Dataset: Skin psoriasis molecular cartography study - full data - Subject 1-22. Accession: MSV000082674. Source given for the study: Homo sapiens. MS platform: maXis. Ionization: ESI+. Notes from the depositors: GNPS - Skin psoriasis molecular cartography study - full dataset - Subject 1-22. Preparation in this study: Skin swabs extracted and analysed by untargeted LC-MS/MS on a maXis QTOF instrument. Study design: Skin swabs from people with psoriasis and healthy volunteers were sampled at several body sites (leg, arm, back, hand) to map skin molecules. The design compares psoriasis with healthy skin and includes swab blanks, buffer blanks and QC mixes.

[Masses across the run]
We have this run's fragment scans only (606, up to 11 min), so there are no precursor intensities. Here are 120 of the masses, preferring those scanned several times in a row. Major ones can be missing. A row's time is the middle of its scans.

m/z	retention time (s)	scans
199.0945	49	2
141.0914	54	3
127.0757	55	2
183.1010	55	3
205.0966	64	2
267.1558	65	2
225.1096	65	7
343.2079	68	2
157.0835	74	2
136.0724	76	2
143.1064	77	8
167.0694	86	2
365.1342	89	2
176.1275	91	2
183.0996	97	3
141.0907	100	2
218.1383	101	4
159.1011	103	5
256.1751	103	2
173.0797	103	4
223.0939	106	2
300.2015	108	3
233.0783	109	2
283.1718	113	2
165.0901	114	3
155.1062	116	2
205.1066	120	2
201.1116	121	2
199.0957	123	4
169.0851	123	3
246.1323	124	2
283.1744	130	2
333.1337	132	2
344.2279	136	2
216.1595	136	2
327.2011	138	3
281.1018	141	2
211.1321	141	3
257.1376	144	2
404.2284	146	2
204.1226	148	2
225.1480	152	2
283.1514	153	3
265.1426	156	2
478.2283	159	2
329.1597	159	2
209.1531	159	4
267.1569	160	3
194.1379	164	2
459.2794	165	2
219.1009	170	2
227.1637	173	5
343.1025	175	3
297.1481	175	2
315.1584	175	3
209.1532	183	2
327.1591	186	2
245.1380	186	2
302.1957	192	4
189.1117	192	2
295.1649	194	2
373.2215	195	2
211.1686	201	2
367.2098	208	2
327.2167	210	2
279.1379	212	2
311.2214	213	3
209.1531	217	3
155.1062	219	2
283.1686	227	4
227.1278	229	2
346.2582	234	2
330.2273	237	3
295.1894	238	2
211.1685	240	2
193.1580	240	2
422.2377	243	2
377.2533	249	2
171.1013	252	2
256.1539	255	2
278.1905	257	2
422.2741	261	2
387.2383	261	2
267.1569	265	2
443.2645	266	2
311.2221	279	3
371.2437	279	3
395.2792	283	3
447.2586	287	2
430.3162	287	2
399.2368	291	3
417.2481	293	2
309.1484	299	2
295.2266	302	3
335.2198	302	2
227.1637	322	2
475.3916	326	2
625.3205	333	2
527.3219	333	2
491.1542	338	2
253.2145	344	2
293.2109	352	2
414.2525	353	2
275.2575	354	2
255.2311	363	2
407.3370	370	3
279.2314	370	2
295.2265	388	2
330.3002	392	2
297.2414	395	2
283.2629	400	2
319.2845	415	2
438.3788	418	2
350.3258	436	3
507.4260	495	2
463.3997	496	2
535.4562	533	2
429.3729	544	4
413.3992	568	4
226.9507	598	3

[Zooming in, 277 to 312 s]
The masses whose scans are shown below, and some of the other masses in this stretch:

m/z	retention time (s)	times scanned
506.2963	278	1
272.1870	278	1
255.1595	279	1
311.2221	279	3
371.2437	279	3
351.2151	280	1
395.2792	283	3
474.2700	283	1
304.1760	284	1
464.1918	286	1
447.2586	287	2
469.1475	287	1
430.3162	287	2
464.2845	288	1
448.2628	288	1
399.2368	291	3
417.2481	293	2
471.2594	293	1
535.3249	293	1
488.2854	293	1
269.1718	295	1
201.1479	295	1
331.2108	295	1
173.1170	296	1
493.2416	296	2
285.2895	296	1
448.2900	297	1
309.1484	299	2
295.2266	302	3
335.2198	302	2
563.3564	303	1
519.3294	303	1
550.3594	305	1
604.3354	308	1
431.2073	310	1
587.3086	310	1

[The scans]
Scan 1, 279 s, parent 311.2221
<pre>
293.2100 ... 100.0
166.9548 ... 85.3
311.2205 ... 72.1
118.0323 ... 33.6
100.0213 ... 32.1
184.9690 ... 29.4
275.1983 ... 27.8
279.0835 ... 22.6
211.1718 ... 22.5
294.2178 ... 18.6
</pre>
C18H31O4+; most likely C18H30O4 as [M+H]+. No structure assigned. Much of the strong signal is not assigned to this ion.

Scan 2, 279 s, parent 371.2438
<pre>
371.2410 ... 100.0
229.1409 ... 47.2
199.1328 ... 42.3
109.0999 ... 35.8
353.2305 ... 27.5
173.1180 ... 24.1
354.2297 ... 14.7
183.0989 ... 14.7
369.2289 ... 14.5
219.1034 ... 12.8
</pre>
Ion formula probably C20H35O6+. A better scan would help confirm this.

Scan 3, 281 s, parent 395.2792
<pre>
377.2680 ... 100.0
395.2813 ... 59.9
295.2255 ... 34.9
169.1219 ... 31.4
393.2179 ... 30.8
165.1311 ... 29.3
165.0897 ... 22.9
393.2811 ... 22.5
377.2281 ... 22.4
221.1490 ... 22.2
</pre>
Ion formula probably C23H39O5+.

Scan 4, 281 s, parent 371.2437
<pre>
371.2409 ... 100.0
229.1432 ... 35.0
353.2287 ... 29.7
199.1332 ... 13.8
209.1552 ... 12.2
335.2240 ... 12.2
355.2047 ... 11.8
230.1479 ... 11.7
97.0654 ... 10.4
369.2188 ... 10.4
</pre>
Ion formula probably C20H35O6+. A better scan would help confirm this.

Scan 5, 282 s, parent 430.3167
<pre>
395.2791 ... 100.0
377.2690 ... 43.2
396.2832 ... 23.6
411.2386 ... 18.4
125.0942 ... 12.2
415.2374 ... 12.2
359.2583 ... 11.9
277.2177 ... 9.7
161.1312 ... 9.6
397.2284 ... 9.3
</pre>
Ion formula probably C23H44NO6+.
Fragment ions:
  395.2791 C23H39O5+ (loss of H2O + NH3)
  377.2690 C23H37O4+ (loss of 2 H2O + NH3)
  359.2583 C23H35O3+
  161.1312 C12H17+

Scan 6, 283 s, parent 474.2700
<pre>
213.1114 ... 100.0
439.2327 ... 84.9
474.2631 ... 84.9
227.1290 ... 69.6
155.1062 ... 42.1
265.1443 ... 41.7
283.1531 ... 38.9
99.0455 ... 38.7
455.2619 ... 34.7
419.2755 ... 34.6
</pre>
Losses from the precursor: H2O + NH3 to 439.2327.

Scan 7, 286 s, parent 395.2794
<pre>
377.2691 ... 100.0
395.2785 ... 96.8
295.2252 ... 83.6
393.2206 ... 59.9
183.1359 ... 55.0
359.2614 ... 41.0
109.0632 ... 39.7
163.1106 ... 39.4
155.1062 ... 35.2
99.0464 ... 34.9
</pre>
Ion formula probably C23H39O5+. A better scan would help confirm this.

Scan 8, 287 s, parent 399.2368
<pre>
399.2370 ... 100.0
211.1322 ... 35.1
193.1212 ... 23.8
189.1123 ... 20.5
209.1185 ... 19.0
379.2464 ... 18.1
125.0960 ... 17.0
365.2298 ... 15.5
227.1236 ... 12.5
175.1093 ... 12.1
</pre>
Ion formula probably C21H35O7+.

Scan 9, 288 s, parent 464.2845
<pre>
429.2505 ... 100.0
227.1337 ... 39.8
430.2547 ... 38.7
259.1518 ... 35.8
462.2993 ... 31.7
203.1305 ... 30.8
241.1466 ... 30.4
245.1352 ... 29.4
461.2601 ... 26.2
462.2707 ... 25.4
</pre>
Ion formula probably C22H42NO9+. Another ion of the same compound would help confirm this.

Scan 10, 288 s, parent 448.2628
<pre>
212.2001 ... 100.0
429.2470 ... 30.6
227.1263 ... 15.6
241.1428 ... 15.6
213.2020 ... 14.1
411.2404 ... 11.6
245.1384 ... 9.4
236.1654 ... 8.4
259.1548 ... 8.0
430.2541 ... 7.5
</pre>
Ion formula probably C22H39O9+. What was isolated is the M+1 isotope of that ion.

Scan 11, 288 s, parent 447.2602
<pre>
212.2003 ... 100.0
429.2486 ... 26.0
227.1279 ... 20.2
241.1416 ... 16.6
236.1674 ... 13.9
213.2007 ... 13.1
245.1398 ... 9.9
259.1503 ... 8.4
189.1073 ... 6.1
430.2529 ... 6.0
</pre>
Ion formula probably C22H39O9+. A better scan would help confirm this.

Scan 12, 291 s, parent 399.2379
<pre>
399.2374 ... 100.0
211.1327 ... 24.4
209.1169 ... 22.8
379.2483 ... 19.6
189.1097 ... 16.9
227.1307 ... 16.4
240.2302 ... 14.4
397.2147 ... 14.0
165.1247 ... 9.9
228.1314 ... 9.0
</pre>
Ion formula probably C21H35O7+. A better scan would help confirm this.

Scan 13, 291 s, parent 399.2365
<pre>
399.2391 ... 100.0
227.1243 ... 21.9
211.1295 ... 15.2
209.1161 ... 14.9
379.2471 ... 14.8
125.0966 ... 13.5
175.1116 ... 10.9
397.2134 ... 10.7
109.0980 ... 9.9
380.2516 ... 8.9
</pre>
Ion formula probably C21H35O7+. A better scan would help confirm this.

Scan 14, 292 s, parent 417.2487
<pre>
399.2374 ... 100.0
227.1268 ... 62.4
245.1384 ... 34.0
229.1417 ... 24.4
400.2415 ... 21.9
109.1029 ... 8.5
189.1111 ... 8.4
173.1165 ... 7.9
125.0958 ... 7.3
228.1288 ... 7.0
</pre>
Ion formula probably C21H37O8+. Another ion of the same compound would help confirm this.
Fragment ions:
  399.2374 C21H35O7+ (loss of H2O)
  245.1384 C12H21O5+ (loss of C9H16O3)
  229.1417 C12H21O4+ (loss of C9H16O4)
  227.1268 C12H19O4+ (loss of C9H18O4)
  189.1111 C9H17O4+
  173.1165 C9H17O3+
  125.0958 C8H13O+

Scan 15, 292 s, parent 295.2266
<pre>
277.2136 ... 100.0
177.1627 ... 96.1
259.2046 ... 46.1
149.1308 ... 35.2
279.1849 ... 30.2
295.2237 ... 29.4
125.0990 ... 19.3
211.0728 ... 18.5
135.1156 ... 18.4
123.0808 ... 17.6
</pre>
The ion is C18H31O3+.

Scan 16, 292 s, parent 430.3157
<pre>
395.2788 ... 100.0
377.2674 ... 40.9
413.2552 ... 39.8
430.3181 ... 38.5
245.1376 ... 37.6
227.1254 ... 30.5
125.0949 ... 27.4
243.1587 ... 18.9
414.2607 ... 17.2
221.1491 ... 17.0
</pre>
Ion formula probably C23H44NO6+. A better scan would help confirm this.
Fragment ions:
  430.3181 C23H44NO6+ (precursor)
  395.2788 C23H39O5+ (loss of H2O + NH3)
  377.2674 C23H37O4+ (loss of 2 H2O + NH3)
  245.1376 C12H21O5+ (loss of C11H23NO)
  243.1587 C13H23O4+ (loss of C10H21NO2)
  125.0949 C8H13O+

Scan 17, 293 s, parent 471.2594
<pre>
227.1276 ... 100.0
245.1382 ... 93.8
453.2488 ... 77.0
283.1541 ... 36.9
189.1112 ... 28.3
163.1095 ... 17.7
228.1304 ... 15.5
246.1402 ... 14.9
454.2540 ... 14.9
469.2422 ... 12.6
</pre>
Ion formula probably C24H39O9+.
Fragment ions:
  453.2488 C24H37O8+ (loss of H2O)
  283.1541 C15H23O5+ (loss of C9H16O4)
  245.1382 C12H21O5+
  227.1276 C12H19O4+
  189.1112 C9H17O4+

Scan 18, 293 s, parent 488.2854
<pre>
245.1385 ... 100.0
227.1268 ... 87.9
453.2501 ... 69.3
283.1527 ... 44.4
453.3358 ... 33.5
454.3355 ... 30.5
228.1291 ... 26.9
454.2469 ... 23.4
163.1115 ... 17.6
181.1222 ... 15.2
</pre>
Ion formula probably C24H42NO9+.
Fragment ions:
  453.2501 C24H37O8+ (loss of H2O + NH3)
  283.1527 C15H23O5+
  245.1385 C12H21O5+
  227.1268 C12H19O4+
  181.1222 C11H17O2+
  163.1115 C11H15O+

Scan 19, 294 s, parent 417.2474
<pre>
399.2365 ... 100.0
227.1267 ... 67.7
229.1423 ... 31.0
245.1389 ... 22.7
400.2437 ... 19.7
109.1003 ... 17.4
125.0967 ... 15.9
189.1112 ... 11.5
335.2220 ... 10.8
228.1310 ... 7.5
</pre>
Ion formula probably C21H37O8+. Another ion of the same compound would help confirm this.
Fragment ions:
  400.2437 C21H36O7+•
  399.2365 C21H35O7+ (loss of H2O)
  335.2220 C20H31O4+
  245.1389 C12H21O5+ (loss of C9H16O3)
  229.1423 C12H21O4+ (loss of C9H16O4)
  227.1267 C12H19O4+ (loss of C9H18O4)
  189.1112 C9H17O4+
  125.0967 C8H13O+
  109.1003 C8H13+

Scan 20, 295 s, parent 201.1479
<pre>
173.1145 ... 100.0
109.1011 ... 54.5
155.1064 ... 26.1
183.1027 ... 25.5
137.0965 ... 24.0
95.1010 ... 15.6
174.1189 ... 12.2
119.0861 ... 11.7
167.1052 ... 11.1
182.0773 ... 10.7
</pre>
C11H21O3+; most likely C11H20O3 as [M+H]+. No structure assigned. Much of the strong signal is not assigned to this ion.

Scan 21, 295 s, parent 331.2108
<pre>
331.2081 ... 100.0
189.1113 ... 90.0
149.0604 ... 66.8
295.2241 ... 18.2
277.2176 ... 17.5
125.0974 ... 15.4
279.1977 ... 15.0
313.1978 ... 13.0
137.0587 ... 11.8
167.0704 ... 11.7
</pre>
Candidate ion formulas, none certain: C17H31O6+ 0.84. Top candidate: [M+H]+ of C17H30O6. Under C17H31O6+: assigned ions: 189.1113 C9H17O4+, 167.0704 C9H11O3+, 149.0604 C9H9O2+, 137.0587 C8H9O2+.

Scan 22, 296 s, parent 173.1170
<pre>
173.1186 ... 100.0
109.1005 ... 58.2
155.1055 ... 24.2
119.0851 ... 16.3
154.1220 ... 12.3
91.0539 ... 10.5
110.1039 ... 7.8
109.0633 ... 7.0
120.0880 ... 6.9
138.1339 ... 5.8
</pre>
Losses from the precursor: H2O to 155.1055, 3 H2O to 119.0851, CH2O2 + H2O to 109.1005.

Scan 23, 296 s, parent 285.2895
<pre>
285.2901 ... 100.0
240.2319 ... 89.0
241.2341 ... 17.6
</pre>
C17H37N2O+; most likely C17H36N2O as [M+H]+. No structure assigned. A better scan would help confirm this.
Fragment ions:
  285.2901 C17H37N2O+ (precursor)
  240.2319 C15H30NO+ (loss of C2H7N)

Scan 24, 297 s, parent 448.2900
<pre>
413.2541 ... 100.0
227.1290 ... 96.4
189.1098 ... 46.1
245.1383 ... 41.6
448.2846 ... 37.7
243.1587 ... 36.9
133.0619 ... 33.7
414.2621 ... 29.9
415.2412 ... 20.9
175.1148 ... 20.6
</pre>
Losses from the precursor: H2O + NH3 to 413.2541.

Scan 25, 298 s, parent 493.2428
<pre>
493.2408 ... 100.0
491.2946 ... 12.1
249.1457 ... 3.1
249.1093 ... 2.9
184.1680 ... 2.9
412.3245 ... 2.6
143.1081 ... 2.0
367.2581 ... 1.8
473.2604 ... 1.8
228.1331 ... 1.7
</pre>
Not annotated.

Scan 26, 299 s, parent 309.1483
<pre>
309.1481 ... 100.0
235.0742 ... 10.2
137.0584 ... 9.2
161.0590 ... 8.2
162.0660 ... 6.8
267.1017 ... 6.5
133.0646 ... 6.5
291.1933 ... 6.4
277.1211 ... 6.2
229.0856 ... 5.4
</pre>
Ion formula probably C20H21O3+.
Fragment ions:
  309.1481 C20H21O3+ (precursor)
  277.1211 C19H17O2+ (loss of CH4O)
  267.1017 C17H15O3+ (loss of C3H6)
  235.0742 C16H11O2+ (loss of C4H10O)
  229.0856 C14H13O3+ (loss of C6H8)
  161.0590 C10H9O2+ (loss of C10H12O)
  137.0584 C8H9O2+ (loss of C12H12O)
  133.0646 C9H9O+ (loss of C11H12O2)

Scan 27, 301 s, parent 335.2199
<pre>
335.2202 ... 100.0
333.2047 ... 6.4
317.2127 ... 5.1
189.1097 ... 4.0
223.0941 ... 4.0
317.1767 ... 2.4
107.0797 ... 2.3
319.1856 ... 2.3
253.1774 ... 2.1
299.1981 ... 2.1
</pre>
The ion is C20H31O4+. A better scan would help confirm this.

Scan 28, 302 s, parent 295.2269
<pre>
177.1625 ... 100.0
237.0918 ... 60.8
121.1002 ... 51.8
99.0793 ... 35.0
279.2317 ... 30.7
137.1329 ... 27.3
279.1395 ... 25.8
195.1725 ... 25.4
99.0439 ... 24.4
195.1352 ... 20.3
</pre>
The ion is C18H31O3+.

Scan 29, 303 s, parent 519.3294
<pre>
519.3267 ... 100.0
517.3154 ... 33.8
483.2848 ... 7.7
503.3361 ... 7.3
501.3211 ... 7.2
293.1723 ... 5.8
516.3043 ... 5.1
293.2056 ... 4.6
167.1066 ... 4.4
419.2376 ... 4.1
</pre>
Losses from the precursor: H2O to 501.3211.

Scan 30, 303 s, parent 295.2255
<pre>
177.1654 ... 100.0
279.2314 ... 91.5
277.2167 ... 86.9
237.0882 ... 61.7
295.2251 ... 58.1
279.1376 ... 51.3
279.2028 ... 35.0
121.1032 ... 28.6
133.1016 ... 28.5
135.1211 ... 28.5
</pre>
Ion formula probably C18H31O3+.

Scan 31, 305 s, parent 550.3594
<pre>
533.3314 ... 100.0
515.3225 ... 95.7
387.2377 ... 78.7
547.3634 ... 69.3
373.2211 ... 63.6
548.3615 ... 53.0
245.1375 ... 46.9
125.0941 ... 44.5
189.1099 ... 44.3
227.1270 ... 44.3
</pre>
Ion formula probably C27H52NO10+. Another ion of the same compound would help confirm this.
Fragment ions:
  533.3314 C27H49O10+ (loss of NH3)
  515.3225 C27H47O9+ (loss of H2O + NH3)
  387.2377 C20H35O7+ (loss of C7H17NO3)
  373.2211 C19H33O7+ (loss of C8H19NO3)
  245.1375 C12H21O5+
  227.1270 C12H19O4+

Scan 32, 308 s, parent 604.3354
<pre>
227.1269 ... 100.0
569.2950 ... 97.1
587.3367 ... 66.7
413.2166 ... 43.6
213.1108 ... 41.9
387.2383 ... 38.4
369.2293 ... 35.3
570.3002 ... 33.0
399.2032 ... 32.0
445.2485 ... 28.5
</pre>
Losses from the precursor: H2O + NH3 to 569.2950.

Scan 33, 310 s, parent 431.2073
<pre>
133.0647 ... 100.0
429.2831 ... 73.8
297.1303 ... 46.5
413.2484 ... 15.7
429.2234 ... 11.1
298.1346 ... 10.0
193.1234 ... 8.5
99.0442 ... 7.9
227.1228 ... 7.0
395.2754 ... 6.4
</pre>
Ion formula probably C24H31O7+. A better scan would help confirm this.

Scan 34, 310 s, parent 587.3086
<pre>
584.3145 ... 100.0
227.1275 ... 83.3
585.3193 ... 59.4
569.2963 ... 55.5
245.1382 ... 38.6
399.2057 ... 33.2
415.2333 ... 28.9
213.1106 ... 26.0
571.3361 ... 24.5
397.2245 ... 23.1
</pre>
Losses from the precursor: H2O to 569.2963.

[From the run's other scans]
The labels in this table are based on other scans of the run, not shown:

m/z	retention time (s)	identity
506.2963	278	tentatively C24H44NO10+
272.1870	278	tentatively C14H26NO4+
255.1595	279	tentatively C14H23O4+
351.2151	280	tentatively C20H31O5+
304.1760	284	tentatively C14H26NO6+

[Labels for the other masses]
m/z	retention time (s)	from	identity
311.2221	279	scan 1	probably C18H30O4 [M+H]+ (the spectrum may be mixed)
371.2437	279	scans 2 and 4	tentatively C20H35O6+
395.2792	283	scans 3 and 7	tentatively C23H39O5+
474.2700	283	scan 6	unknown
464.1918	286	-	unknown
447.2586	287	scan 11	tentatively C22H39O9+
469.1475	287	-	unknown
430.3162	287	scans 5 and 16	tentatively C23H44NO6+
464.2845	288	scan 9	tentatively C22H42NO9+
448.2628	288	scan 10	perhaps an isotope peak of C22H39O9+
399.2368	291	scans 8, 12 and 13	tentatively C21H35O7+
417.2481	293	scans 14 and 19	tentatively C21H37O8+
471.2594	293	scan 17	tentatively C24H39O9+
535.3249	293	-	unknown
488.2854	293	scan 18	tentatively C24H42NO9+
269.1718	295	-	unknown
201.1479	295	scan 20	probably C11H20O3 [M+H]+ (the spectrum may be mixed)
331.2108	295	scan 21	unknown
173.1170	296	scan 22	unknown
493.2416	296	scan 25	unknown
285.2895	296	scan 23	probably C17H36N2O [M+H]+
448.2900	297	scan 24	unknown
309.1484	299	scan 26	tentatively C20H21O3+
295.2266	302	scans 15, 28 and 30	probably C18H31O3+
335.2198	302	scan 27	probably C20H31O4+
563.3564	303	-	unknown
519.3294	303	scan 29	unknown
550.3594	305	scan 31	tentatively C27H52NO10+
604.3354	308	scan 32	unknown
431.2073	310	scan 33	tentatively C24H31O7+
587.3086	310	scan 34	unknown